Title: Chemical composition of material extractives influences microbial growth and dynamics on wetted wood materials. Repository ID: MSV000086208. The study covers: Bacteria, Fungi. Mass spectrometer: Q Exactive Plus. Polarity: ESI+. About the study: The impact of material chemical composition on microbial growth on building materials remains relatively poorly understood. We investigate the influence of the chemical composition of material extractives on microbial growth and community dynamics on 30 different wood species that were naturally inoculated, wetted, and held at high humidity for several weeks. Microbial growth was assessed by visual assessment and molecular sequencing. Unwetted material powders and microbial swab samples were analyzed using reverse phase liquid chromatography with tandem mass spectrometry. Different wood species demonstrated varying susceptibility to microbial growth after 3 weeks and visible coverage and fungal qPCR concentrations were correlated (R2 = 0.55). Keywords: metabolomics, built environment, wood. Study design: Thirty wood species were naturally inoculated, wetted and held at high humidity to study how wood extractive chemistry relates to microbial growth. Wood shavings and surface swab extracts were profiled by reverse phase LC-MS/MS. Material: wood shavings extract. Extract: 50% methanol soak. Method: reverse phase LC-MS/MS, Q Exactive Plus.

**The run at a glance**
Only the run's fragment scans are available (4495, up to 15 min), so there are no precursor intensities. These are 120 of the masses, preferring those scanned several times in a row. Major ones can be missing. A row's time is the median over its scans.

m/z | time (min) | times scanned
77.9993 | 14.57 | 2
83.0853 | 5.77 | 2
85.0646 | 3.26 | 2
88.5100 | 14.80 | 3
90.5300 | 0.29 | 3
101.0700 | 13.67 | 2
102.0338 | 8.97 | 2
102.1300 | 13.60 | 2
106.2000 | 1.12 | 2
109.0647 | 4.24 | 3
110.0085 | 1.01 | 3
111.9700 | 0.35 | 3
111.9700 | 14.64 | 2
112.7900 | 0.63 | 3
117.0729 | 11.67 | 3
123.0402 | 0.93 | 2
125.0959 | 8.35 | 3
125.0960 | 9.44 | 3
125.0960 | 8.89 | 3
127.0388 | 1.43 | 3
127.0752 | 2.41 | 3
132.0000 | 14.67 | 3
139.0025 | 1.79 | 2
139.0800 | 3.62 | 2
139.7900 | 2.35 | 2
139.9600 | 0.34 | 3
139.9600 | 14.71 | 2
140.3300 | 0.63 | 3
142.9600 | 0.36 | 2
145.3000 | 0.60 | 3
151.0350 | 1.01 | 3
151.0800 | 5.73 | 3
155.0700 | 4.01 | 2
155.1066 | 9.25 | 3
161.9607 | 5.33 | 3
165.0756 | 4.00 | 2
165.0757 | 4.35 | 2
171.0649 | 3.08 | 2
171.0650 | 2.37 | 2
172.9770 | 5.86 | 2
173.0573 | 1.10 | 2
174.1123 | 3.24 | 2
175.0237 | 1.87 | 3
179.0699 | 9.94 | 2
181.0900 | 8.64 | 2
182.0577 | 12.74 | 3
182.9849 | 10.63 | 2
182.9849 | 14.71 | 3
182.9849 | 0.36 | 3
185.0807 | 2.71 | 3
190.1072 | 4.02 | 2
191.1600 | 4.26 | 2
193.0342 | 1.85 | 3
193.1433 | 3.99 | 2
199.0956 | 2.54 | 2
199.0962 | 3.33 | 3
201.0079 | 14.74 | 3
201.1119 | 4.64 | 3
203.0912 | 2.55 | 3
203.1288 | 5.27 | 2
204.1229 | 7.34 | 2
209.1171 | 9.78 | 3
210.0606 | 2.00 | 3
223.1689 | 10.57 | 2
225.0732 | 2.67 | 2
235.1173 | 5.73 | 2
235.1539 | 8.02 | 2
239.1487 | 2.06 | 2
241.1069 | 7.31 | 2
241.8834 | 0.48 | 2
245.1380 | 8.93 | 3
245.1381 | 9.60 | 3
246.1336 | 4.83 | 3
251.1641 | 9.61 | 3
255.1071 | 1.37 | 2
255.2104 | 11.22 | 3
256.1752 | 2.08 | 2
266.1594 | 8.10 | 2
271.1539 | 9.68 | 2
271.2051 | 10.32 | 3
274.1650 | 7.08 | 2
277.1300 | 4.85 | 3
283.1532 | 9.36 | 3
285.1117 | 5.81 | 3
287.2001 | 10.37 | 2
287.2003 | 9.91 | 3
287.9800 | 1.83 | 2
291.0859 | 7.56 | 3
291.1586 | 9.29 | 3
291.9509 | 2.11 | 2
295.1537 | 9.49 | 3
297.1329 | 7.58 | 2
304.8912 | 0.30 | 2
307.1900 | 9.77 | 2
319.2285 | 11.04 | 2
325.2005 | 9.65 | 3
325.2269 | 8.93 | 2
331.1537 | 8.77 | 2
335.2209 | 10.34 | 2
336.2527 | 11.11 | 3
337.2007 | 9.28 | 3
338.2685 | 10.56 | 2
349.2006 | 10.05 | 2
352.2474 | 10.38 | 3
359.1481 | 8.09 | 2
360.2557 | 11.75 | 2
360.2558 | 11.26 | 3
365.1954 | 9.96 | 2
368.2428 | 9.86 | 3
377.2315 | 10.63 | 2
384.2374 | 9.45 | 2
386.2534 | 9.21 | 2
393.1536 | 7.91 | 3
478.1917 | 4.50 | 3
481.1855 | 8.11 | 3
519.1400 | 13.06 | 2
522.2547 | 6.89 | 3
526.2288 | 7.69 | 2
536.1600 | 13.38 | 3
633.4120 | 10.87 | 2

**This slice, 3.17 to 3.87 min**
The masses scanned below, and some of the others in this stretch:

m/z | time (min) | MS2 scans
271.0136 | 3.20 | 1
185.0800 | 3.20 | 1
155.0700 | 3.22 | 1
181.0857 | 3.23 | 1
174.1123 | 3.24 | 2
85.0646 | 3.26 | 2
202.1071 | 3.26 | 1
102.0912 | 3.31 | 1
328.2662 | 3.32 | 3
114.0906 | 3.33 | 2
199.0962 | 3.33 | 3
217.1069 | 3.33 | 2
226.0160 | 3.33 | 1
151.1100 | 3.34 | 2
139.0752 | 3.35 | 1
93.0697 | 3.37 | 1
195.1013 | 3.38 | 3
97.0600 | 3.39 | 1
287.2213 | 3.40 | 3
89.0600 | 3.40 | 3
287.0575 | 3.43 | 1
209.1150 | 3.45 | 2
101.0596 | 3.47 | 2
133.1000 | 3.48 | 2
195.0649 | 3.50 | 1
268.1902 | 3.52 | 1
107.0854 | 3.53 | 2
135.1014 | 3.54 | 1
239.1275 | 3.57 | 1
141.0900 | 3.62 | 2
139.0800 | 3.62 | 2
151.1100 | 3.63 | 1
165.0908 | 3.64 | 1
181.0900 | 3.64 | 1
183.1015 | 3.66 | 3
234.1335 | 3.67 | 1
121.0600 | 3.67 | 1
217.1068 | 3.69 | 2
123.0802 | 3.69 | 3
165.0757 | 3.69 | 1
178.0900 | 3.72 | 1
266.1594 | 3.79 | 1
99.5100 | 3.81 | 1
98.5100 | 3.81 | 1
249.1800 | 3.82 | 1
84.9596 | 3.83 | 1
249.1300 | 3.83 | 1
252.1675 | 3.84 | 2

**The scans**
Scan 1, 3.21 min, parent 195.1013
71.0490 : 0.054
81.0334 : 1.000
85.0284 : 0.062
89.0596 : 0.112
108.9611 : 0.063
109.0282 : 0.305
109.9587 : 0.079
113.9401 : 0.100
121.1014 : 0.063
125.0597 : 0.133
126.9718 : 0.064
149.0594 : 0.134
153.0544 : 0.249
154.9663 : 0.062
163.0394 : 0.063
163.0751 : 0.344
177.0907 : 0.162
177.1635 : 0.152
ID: Composition C11H15O3+; not identified further.
Peak assignments: 177.0907: C11H13O2+ (loss of H2O) | 163.0751: C10H11O2+ (loss of CH4O) | 153.0544: C8H9O3+ (loss of C3H6) | 149.0594: C9H9O2+ (loss of C2H6O) | 125.0597: C7H9O2+ (loss of C4H6O) | 121.1014: C9H13+ (loss of C2H2O3) | 109.0282: C6H5O2+ (loss of C5H10O) | 85.0284: C4H5O2+ | 81.0334: C5H5O+ | 71.0490: C4H7O+

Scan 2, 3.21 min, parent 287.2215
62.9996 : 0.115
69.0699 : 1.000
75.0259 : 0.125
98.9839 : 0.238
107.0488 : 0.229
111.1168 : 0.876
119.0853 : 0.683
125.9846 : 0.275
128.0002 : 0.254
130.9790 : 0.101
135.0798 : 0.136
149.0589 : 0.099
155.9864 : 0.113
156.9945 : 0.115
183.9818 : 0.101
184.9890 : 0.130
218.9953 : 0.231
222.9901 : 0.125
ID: [M+H]+ of C16H30O4, probably 2,2,4-Trimethyl-1,3-pentadienol diisobutyrate, CC(C)C(=O)OCC(C)(C)C(OC(=O)C(C)C)C(C)C. This scan alone may not settle the call.
Ranked candidates for C16H30O4 [M+H]+: 2,2,4-Trimethyl-1,3-pentadienol diisobutyrate, CC(C)C(=O)OCC(C)(C)C(OC(=O)C(C)C)C(C)C: 75% | other: 25%
Peak assignments: 135.0798: C9H11O+ | 119.0853: C9H11+ | 111.1168: C8H15+ | 107.0488: C7H7O+ | 69.0699: C5H9+

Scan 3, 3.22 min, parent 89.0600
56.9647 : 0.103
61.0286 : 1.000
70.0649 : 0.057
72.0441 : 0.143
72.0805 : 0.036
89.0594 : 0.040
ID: Composition C4H9O2+; not identified further. May be an in-source fragment.
Peak assignments: 89.0594: C4H9O2+ (precursor) | 61.0286: C2H5O2+ (loss of C2H4)

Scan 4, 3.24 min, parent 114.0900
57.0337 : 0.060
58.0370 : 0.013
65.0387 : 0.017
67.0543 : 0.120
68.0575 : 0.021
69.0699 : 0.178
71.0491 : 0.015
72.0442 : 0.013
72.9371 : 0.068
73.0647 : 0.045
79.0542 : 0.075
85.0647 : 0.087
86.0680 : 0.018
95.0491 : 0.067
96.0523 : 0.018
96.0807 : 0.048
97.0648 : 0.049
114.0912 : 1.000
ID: C6H12NO+; most likely C6H11NO as [M+H]+. No structure assigned.
Peak assignments: 114.0912: C6H12NO+ (precursor) | 97.0648: C6H9O+ (loss of NH3) | 96.0807: C6H10N+ (loss of H2O) | 85.0647: C5H9O+ (loss of CH3N) | 79.0542: C6H7+ (loss of H2O + NH3) | 73.0647: C4H9O+ (loss of C2H3N) | 72.0442: C3H6NO+ (loss of C3H6) | 71.0491: C4H7O+ (loss of C2H5N) | 69.0699: C5H9+ (loss of CH3NO) | 67.0543: C5H7+ (loss of CH5NO) | 65.0387: C5H5+ | 57.0337: C3H5O+ (loss of C3H7N)

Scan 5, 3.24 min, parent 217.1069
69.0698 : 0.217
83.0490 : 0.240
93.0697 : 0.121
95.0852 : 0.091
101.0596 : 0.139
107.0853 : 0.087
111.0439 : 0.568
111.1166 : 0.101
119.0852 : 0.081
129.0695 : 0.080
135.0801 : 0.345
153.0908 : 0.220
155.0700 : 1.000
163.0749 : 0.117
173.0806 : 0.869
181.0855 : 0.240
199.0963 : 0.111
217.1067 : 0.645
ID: Composition C10H17O5+; not identified further.
Peak assignments: 217.1067: C10H17O5+ (precursor) | 199.0963: C10H15O4+ (loss of H2O) | 181.0855: C10H13O3+ (loss of 2 H2O) | 173.0806: C8H13O4+ (loss of C2H4O) | 163.0749: C10H11O2+ (loss of 3 H2O) | 155.0700: C8H11O3+ (loss of C2H6O2) | 153.0908: C9H13O2+ (loss of CH2O2 + H2O) | 135.0801: C9H11O+ | 119.0852: C9H11+ | 111.1166: C8H15+ | 111.0439: C6H7O2+ | 107.0853: C8H11+ | 101.0596: C5H9O2+ | 95.0852: C7H11+ | 93.0697: C7H9+ | 83.0490: C5H7O+ | 69.0698: C5H9+

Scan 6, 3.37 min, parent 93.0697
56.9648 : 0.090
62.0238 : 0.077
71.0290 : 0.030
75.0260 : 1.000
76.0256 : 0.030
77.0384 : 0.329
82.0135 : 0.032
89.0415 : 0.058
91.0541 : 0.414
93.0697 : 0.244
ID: Composition C7H9+; not identified further.

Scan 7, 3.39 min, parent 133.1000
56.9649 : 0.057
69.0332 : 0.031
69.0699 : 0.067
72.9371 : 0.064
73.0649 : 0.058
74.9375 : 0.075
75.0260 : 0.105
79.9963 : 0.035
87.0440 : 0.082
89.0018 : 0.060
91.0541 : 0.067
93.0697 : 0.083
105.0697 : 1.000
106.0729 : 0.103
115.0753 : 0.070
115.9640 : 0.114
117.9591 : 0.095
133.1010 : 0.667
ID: Mass differences fit C2H4 to 105.0697. By mass alone: 105.0697 C8H9+, 93.0697 C7H9+, 91.0541 C7H7+, 69.0699 C5H9+.

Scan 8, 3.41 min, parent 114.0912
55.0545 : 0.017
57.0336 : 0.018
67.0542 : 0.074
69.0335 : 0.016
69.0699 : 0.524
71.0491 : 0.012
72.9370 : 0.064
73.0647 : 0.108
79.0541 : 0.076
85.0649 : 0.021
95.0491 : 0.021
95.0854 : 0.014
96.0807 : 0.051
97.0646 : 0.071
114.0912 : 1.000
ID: Composition C6H12NO+; not identified further.
Peak assignments: 114.0912: C6H12NO+ (precursor) | 97.0646: C6H9O+ (loss of NH3) | 96.0807: C6H10N+ (loss of H2O) | 79.0541: C6H7+ (loss of H2O + NH3) | 73.0647: C4H9O+ (loss of C2H3N) | 69.0699: C5H9+ (loss of CH3NO) | 67.0542: C5H7+ (loss of CH5NO)

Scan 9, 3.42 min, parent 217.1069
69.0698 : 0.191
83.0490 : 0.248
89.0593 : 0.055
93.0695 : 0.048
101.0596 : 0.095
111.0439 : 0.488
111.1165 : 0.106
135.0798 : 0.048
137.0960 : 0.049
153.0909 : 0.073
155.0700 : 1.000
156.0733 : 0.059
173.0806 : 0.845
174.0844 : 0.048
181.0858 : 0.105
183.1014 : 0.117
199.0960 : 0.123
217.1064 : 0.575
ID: Composition C10H17O5+; not identified further.
Peak assignments: 217.1064: C10H17O5+ (precursor) | 199.0960: C10H15O4+ (loss of H2O) | 181.0858: C10H13O3+ (loss of 2 H2O) | 173.0806: C8H13O4+ (loss of C2H4O) | 155.0700: C8H11O3+ (loss of C2H6O2) | 153.0909: C9H13O2+ (loss of CH2O2 + H2O) | 137.0960: C9H13O+ (loss of CH4O4) | 135.0798: C9H11O+ | 111.1165: C8H15+ | 111.0439: C6H7O2+ | 101.0596: C5H9O2+ | 93.0695: C7H9+ | 89.0593: C4H9O2+ | 83.0490: C5H7O+ | 69.0698: C5H9+

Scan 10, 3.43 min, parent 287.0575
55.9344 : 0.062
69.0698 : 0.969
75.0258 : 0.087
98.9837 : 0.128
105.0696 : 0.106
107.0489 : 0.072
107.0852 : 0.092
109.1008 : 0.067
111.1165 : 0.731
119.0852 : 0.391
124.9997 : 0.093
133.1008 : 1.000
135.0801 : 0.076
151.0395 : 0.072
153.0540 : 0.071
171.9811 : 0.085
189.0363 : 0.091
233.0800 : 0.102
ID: Tentative formulas, best first: C12H15O6S+ 0.21. By mass alone: 135.0801 C9H11O+, 133.1008 C10H13+, 119.0852 C9H11+, 109.1008 C8H13+, 107.0852 C8H11+, 107.0489 C7H7O+, 105.0696 C8H9+, 69.0698 C5H9+.

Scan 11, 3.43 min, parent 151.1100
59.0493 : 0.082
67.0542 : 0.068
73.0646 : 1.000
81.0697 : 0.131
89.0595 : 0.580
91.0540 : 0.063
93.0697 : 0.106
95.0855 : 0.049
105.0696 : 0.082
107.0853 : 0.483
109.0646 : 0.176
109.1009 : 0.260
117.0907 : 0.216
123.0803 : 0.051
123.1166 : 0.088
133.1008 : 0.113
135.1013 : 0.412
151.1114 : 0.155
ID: Composition C10H15O+; not identified further.
Peak assignments: 151.1114: C10H15O+ (precursor) | 133.1008: C10H13+ (loss of H2O) | 123.1166: C9H15+ (loss of CO) | 123.0803: C8H11O+ (loss of C2H4) | 109.1009: C8H13+ (loss of C2H2O) | 109.0646: C7H9O+ (loss of C3H6) | 107.0853: C8H11+ (loss of C2H4O) | 105.0696: C8H9+ (loss of C2H6O) | 95.0855: C7H11+ (loss of C3H4O) | 93.0697: C7H9+ (loss of C3H6O) | 91.0540: C7H7+ (loss of C3H8O) | 81.0697: C6H9+ (loss of C4H6O) | 73.0646: C4H9O+ (loss of C6H6) | 67.0542: C5H7+ (loss of C5H8O) | 59.0493: C3H7O+ (loss of C7H8)

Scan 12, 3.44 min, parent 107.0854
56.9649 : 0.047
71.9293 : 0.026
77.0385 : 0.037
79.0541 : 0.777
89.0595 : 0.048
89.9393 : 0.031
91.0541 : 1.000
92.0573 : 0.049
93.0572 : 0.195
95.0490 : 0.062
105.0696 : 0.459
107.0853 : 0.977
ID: Composition C8H11+; not identified further.
Ranked candidates for C8H12O [M+H-H2O]+: 2,5-dimethylcyclohexa-2,4-dien-1-ol, CC1=CC=C(C)C(O)C1: 7% | 1,5-dimethylcyclohexa-2,4-dien-1-ol, CC1=CC=CC(C)(O)C1: 6% | 1,4-dimethylcyclohexa-2,4-dien-1-ol, CC1=CCC(C)(O)C=C1: 5% | other: 82%
Peak assignments: 107.0853: C8H11+ (precursor) | 91.0541: C7H7+ (loss of CH4) | 79.0541: C6H7+ (loss of C2H4)

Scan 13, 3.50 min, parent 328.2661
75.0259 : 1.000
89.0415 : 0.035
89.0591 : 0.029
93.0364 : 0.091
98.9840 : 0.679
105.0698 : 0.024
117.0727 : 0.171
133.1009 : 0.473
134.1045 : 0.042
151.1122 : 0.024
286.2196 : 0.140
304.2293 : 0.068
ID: Mass differences fit C3H6 to 286.2196.

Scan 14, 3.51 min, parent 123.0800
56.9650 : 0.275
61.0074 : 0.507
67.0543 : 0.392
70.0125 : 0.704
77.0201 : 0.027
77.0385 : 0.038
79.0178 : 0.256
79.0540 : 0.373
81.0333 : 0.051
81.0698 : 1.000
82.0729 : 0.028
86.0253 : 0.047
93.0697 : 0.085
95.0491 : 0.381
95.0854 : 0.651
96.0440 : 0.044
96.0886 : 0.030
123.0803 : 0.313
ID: C8H11O+; most likely C8H10O as [M+H]+. No structure assigned.
Ranked candidates for C8H10O [M+H]+: 1-Phenylethanol, CC(O)c1ccccc1: 9% | 2-Methylbenzyl alcohol, Cc1ccccc1CO: 5% | 3-methylbenzyl alcohol, Cc1cccc(CO)c1: 4% | other: 82%
Peak assignments: 123.0803: C8H11O+ (precursor) | 95.0854: C7H11+ (loss of CO) | 95.0491: C6H7O+ (loss of C2H4) | 93.0697: C7H9+ (loss of CH2O) | 81.0698: C6H9+ (loss of C2H2O) | 81.0333: C5H5O+ (loss of C3H6) | 79.0540: C6H7+ (loss of C2H4O) | 79.0178: C5H3O+ (loss of C3H8) | 67.0543: C5H7+ (loss of C3H4O)

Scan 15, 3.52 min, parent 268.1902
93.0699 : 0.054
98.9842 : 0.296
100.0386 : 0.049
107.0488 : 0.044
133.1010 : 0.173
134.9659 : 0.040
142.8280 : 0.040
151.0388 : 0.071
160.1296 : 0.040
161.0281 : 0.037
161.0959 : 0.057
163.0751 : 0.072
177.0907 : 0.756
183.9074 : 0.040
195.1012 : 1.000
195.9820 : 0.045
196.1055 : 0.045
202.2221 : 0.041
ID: Composition C15H26NO3+; not identified further.
Peak assignments: 195.1012: C11H15O3+ (loss of C4H11N) | 133.1010: C10H13+ | 107.0488: C7H7O+ | 93.0699: C7H9+

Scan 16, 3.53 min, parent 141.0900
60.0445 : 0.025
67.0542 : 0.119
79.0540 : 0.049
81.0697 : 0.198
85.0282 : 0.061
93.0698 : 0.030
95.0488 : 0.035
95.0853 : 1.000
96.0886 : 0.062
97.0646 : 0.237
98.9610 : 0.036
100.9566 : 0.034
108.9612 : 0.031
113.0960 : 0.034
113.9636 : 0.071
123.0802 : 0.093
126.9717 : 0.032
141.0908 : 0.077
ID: Composition C8H13O2+; not identified further.
Ranked candidates: 3-(oxan-2-yl)propanoic acid, O=C(O)CCC1CCCCO1 as [M+H-H2O]+: 22% | Dimedone, CC1(C)CC(=O)CC(=O)C1 as [M+H]+: 10% | 5-(1-hydroxy-2-methylpropyl)oxolan-2-one, CC(C)C(O)C1CCC(=O)O1 as [M+H-H2O]+: 6% | other: 62%
Peak assignments: 141.0908: C8H13O2+ (precursor) | 123.0802: C8H11O+ (loss of H2O) | 97.0646: C6H9O+ (loss of C2H4O) | 95.0853: C7H11+ (loss of CH2O2) | 85.0282: C4H5O2+ (loss of C4H8) | 81.0697: C6H9+ (loss of C2H4O2) | 79.0540: C6H7+ (loss of C2H6O2) | 67.0542: C5H7+ (loss of C3H6O2)

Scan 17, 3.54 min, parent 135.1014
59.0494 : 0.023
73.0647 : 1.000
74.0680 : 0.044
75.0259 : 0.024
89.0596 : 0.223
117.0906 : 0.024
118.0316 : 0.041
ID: Composition C6H15O3+; not identified further. Class: Organooxygen compounds.
Peak assignments: 89.0596: C4H9O2+ (loss of C2H6O) | 73.0647: C4H9O+ (loss of C2H6O2)

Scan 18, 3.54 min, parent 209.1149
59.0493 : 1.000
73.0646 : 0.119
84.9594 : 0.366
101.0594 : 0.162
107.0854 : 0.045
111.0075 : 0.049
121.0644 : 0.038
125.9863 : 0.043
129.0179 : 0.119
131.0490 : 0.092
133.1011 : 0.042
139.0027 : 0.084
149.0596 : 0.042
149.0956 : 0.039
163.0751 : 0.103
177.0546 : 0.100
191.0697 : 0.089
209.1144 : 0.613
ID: Best ion formula, uncertain: C10H18NaO3+. This spectrum alone may not be enough to confirm it.
Peak assignments: 209.1144: C10H18NaO3+ (precursor) | 133.1011: C10H13+ | 107.0854: C8H11+ | 101.0594: C5H9O2+ | 73.0646: C4H9O+ | 59.0493: C3H7O+

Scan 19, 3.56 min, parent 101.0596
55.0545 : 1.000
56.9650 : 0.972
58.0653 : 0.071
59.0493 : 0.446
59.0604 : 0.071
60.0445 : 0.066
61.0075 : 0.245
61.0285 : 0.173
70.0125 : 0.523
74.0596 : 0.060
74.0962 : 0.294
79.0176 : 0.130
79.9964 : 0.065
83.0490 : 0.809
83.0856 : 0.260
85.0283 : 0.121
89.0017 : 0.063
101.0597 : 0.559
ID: C5H9O2+; most likely C5H8O2 as [M+H]+. No structure assigned.
Ranked candidates for C5H8O2 [M+H]+: Acetylacetone, CC(=O)CC(C)=O: 18% | 3,3-Dimethylacrylic acid, CC(C)=CC(=O)O: 6% | Glutaraldehyde, O=CCCCC=O: 5% | Gamma-Valerolactone, CC1CCC(=O)O1: 5% | 4-Oxopentanal, CC(=O)CCC=O: 4% | other: 62%
Peak assignments: 101.0597: C5H9O2+ (precursor) | 85.0283: C4H5O2+ (loss of CH4) | 83.0490: C5H7O+ (loss of H2O) | 61.0285: C2H5O2+ (loss of C3H4) | 59.0493: C3H7O+ (loss of C2H2O) | 55.0545: C4H7+ (loss of CH2O2)

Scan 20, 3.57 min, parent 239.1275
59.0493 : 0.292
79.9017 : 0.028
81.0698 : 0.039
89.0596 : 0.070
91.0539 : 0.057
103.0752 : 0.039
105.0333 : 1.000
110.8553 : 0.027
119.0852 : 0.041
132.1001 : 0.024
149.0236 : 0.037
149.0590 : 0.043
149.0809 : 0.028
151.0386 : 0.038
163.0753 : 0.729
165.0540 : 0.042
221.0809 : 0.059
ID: C13H19O4+; most likely C13H18O4 as [M+H]+. No structure assigned.
Ranked candidates for C13H18O4 [M+H]+: 2-[2-(2-methoxyethoxy)ethoxy]-1-phenylethanone, COCCOCCOCC(=O)c1ccccc1: 14% | 1-(2-hydroxypropoxy)propan-2-yl benzoate, CC(O)COCC(C)OC(=O)c1ccccc1: 9% | other: 77%
Peak assignments: 165.0540: C9H9O3+ (loss of C4H10O) | 163.0753: C10H11O2+ (loss of C3H8O2) | 149.0590: C9H9O2+ (loss of C4H10O2) | 119.0852: C9H11+ | 105.0333: C7H5O+ | 91.0539: C7H7+ | 89.0596: C4H9O2+ | 59.0493: C3H7O+

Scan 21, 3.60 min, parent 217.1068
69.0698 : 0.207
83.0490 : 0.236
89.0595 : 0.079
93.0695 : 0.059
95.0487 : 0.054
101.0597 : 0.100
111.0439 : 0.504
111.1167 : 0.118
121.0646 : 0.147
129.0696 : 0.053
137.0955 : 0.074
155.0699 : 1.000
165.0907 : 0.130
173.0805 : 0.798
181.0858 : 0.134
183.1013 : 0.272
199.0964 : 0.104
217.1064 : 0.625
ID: Composition C10H17O5+; not identified further.
Peak assignments: 217.1064: C10H17O5+ (precursor) | 199.0964: C10H15O4+ (loss of H2O) | 181.0858: C10H13O3+ (loss of 2 H2O) | 173.0805: C8H13O4+ (loss of C2H4O) | 155.0699: C8H11O3+ (loss of C2H6O2) | 137.0955: C9H13O+ (loss of CH4O4) | 121.0646: C8H9O+ | 111.1167: C8H15+ | 111.0439: C6H7O2+ | 101.0597: C5H9O2+ | 95.0487: C6H7O+ | 93.0695: C7H9+ | 89.0595: C4H9O2+ | 83.0490: C5H7O+ | 69.0698: C5H9+

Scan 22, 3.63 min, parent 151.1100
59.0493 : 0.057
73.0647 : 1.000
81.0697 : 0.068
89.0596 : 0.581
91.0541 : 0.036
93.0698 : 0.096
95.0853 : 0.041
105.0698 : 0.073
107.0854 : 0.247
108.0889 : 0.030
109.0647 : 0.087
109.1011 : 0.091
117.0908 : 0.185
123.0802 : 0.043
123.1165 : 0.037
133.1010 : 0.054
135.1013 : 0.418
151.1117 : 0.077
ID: Composition C10H15O+; not identified further.
Peak assignments: 151.1117: C10H15O+ (precursor) | 133.1010: C10H13+ (loss of H2O) | 123.0802: C8H11O+ (loss of C2H4) | 109.1011: C8H13+ (loss of C2H2O) | 109.0647: C7H9O+ (loss of C3H6) | 107.0854: C8H11+ (loss of C2H4O) | 105.0698: C8H9+ (loss of C2H6O) | 95.0853: C7H11+ (loss of C3H4O) | 93.0698: C7H9+ (loss of C3H6O) | 81.0697: C6H9+ (loss of C4H6O) | 73.0647: C4H9O+ (loss of C6H6) | 59.0493: C3H7O+ (loss of C7H8)

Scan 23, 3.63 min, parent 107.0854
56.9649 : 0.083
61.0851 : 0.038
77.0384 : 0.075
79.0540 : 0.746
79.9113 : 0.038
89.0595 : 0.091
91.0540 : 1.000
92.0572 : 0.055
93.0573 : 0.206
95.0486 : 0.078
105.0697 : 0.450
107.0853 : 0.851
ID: Composition C8H11+; not identified further.
Ranked candidates for C8H12O [M+H-H2O]+: 2,5-dimethylcyclohexa-2,4-dien-1-ol, CC1=CC=C(C)C(O)C1: 7% | 1,5-dimethylcyclohexa-2,4-dien-1-ol, CC1=CC=CC(C)(O)C1: 6% | 1,4-dimethylcyclohexa-2,4-dien-1-ol, CC1=CCC(C)(O)C=C1: 5% | other: 82%
Peak assignments: 107.0853: C8H11+ (precursor) | 91.0540: C7H7+ (loss of CH4) | 79.0540: C6H7+ (loss of C2H4) | 77.0384: C6H5+ (loss of C2H6)

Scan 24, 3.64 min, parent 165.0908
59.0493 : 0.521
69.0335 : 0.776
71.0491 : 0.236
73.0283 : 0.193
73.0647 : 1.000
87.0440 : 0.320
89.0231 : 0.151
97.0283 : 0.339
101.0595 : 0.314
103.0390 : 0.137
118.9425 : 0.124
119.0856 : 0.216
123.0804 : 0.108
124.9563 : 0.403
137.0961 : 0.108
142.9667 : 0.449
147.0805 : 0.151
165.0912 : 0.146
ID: Composition C10H13O2+; not identified further.
Peak assignments: 165.0912: C10H13O2+ (precursor) | 147.0805: C10H11O+ (loss of H2O) | 137.0961: C9H13O+ (loss of CO) | 123.0804: C8H11O+ (loss of C2H2O) | 119.0856: C9H11+ (loss of CH2O2) | 101.0595: C5H9O2+ (loss of C5H4) | 97.0283: C5H5O2+ (loss of C5H8) | 87.0440: C4H7O2+ (loss of C6H6) | 73.0647: C4H9O+ (loss of C6H4O) | 73.0283: C3H5O2+ (loss of C7H8) | 71.0491: C4H7O+ (loss of C6H6O) | 69.0335: C4H5O+ (loss of C6H8O) | 59.0493: C3H7O+

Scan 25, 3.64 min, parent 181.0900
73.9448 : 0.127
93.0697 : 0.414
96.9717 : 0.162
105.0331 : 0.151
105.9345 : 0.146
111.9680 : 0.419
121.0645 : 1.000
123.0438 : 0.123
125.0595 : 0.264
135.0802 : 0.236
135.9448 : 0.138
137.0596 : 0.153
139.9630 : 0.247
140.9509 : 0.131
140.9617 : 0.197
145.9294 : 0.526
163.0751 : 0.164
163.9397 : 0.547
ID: Unassigned.

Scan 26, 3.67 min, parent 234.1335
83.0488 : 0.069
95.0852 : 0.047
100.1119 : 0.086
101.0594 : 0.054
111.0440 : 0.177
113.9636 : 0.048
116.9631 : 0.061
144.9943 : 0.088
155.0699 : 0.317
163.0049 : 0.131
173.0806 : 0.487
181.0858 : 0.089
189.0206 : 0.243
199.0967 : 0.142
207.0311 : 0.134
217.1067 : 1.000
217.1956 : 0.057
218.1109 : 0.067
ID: Composition C10H20NO5+; not identified further.
Peak assignments: 217.1067: C10H17O5+ (loss of NH3) | 199.0967: C10H15O4+ (loss of H2O + NH3) | 181.0858: C10H13O3+ (loss of 2 H2O + NH3) | 173.0806: C8H13O4+ (loss of C2H7NO) | 155.0699: C8H11O3+ | 111.0440: C6H7O2+ | 101.0594: C5H9O2+ | 95.0852: C7H11+ | 83.0488: C5H7O+

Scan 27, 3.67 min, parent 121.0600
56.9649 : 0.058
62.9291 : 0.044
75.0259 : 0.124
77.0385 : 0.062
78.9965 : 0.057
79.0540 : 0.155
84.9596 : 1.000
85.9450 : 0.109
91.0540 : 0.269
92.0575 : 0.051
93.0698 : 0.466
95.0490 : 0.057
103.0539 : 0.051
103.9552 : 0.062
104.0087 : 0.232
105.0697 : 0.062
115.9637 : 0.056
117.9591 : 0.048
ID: Unassigned.

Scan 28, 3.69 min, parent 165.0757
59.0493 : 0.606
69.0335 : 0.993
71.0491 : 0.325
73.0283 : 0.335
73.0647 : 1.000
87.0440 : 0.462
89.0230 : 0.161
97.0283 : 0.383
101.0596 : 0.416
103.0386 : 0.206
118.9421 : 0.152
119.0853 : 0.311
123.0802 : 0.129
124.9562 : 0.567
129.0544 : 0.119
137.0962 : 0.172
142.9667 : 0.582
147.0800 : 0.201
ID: C6H13O5+; most likely C6H12O5 as [M+H]+. No structure assigned.
Ranked candidates for C6H12O5 [M+H]+: 2-o-methylxylose, COC(C=O)C(O)C(O)CO: 4% | 3,3,4-trihydroxy-2-methoxypentanal, COC(C=O)C(O)(O)C(C)O: 3% | 3-O-Methyl-xylose, COC(C(O)C=O)C(O)CO: 3% | COC(C(=O)O)C(O)C(C)O (in silico): 3% | other: 87%
Peak assignments: 129.0544: C6H9O3+ (loss of 2 H2O) | 103.0386: C4H7O3+ (loss of C2H6O2) | 101.0596: C5H9O2+ (loss of CH2O2 + H2O) | 97.0283: C5H5O2+ | 89.0230: C3H5O3+ (loss of C3H8O2) | 87.0440: C4H7O2+ (loss of C2H6O3) | 73.0647: C4H9O+ (loss of C2H4O4) | 73.0283: C3H5O2+ (loss of C3H8O3) | 71.0491: C4H7O+ (loss of C2H6O4) | 69.0335: C4H5O+ | 59.0493: C3H7O+

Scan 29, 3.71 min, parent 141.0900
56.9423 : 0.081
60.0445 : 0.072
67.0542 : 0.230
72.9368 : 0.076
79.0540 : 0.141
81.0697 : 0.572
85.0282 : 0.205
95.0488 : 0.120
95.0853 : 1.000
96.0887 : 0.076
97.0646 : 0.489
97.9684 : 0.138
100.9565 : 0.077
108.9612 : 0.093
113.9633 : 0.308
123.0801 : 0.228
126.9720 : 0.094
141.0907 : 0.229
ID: Composition C8H13O2+; not identified further.
Peak assignments: 141.0907: C8H13O2+ (precursor) | 123.0801: C8H11O+ (loss of H2O) | 97.0646: C6H9O+ (loss of C2H4O) | 95.0853: C7H11+ (loss of CH2O2) | 95.0488: C6H7O+ (loss of C2H6O) | 85.0282: C4H5O2+ (loss of C4H8) | 81.0697: C6H9+ (loss of C2H4O2) | 79.0540: C6H7+ (loss of C2H6O2) | 67.0542: C5H7+ (loss of C3H6O2)

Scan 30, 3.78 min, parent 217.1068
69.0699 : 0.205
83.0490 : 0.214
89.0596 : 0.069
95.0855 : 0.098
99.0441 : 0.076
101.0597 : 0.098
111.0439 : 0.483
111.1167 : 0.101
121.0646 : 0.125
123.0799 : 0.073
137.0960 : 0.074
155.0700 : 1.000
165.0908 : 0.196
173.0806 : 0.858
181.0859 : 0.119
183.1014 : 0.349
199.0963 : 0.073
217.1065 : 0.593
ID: Composition C10H17O5+; not identified further.
Peak assignments: 217.1065: C10H17O5+ (precursor) | 199.0963: C10H15O4+ (loss of H2O) | 181.0859: C10H13O3+ (loss of 2 H2O) | 173.0806: C8H13O4+ (loss of C2H4O) | 155.0700: C8H11O3+ (loss of C2H6O2) | 137.0960: C9H13O+ (loss of CH4O4) | 123.0799: C8H11O+ (loss of C2H6O4) | 121.0646: C8H9O+ | 111.1167: C8H15+ | 111.0439: C6H7O2+ | 101.0597: C5H9O2+ | 99.0441: C5H7O2+ | 95.0855: C7H11+ | 89.0596: C4H9O2+ | 83.0490: C5H7O+ | 69.0699: C5H9+

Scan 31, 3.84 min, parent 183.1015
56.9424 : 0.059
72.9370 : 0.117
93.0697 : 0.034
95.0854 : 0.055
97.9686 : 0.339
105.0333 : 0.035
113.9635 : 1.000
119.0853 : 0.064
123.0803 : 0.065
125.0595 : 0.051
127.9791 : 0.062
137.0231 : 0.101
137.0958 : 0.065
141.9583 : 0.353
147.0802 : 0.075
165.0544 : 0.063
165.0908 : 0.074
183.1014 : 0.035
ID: Best ion formula, uncertain: C10H15O3+. Some main peaks are unassigned, so the spectrum may be mixed.

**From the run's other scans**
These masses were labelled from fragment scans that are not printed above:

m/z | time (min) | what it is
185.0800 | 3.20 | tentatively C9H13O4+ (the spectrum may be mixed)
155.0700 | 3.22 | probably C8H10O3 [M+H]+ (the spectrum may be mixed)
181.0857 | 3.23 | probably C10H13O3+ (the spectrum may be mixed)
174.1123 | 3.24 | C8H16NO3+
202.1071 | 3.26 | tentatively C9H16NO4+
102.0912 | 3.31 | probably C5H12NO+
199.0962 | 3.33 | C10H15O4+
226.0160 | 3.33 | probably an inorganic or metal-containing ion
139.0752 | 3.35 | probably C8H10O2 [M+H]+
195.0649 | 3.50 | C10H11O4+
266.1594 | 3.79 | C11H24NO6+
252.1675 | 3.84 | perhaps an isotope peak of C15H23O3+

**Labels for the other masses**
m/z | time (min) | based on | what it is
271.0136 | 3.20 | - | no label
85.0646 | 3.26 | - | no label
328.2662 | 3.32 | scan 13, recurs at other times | no label (perhaps background, or a peak's tail)
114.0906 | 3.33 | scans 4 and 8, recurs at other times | probably C6H11NO [M+H]+ (perhaps background, or a peak's tail)
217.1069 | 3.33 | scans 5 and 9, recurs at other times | C10H17O5+ (perhaps background, or a peak's tail)
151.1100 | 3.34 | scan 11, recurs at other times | C10H15O+ (perhaps background, or a peak's tail)
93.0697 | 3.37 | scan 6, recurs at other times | probably C7H9+ (perhaps background, or a peak's tail)
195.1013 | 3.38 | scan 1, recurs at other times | C11H15O3+ (perhaps background, or a peak's tail)
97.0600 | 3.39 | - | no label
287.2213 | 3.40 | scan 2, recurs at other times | likely 2,2,4-Trimethyl-1,3-pentadienol diisobutyrate, C16H30O4 [M+H]+, usually a lab contaminant (perhaps background, or a peak's tail)
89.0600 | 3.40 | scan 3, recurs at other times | C4H9O2+ (perhaps background, or a peak's tail)
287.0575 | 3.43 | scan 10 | no label
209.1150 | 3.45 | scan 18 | tentatively C10H18NaO3+
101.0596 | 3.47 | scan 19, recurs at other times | probably C5H8O2 [M+H]+ (perhaps background, or a peak's tail)
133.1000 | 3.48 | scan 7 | no label
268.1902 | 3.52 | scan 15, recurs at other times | C15H26NO3+ (perhaps background, or a peak's tail)
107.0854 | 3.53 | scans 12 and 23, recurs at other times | C8H11+ (perhaps background, or a peak's tail)
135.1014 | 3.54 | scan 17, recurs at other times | C6H15O3+ (perhaps background, or a peak's tail)
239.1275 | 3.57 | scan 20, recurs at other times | probably C13H18O4 [M+H]+ (perhaps background, or a peak's tail)
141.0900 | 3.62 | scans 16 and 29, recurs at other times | C8H13O2+ (perhaps background, or a peak's tail)
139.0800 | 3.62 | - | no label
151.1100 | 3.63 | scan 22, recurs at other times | C10H15O+ (perhaps background, or a peak's tail)
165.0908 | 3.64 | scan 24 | C10H13O2+
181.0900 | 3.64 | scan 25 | no label
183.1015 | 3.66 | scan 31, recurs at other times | tentatively C10H15O3+ (the spectrum may be mixed) (perhaps background, or a peak's tail)
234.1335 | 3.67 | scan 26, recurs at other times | C10H20NO5+ (perhaps background, or a peak's tail)
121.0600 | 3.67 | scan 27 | no label
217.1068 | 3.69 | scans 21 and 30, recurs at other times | C10H17O5+ (perhaps background, or a peak's tail)
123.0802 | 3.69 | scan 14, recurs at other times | probably C8H10O [M+H]+ (perhaps background, or a peak's tail)
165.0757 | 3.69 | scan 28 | probably C6H12O5 [M+H]+
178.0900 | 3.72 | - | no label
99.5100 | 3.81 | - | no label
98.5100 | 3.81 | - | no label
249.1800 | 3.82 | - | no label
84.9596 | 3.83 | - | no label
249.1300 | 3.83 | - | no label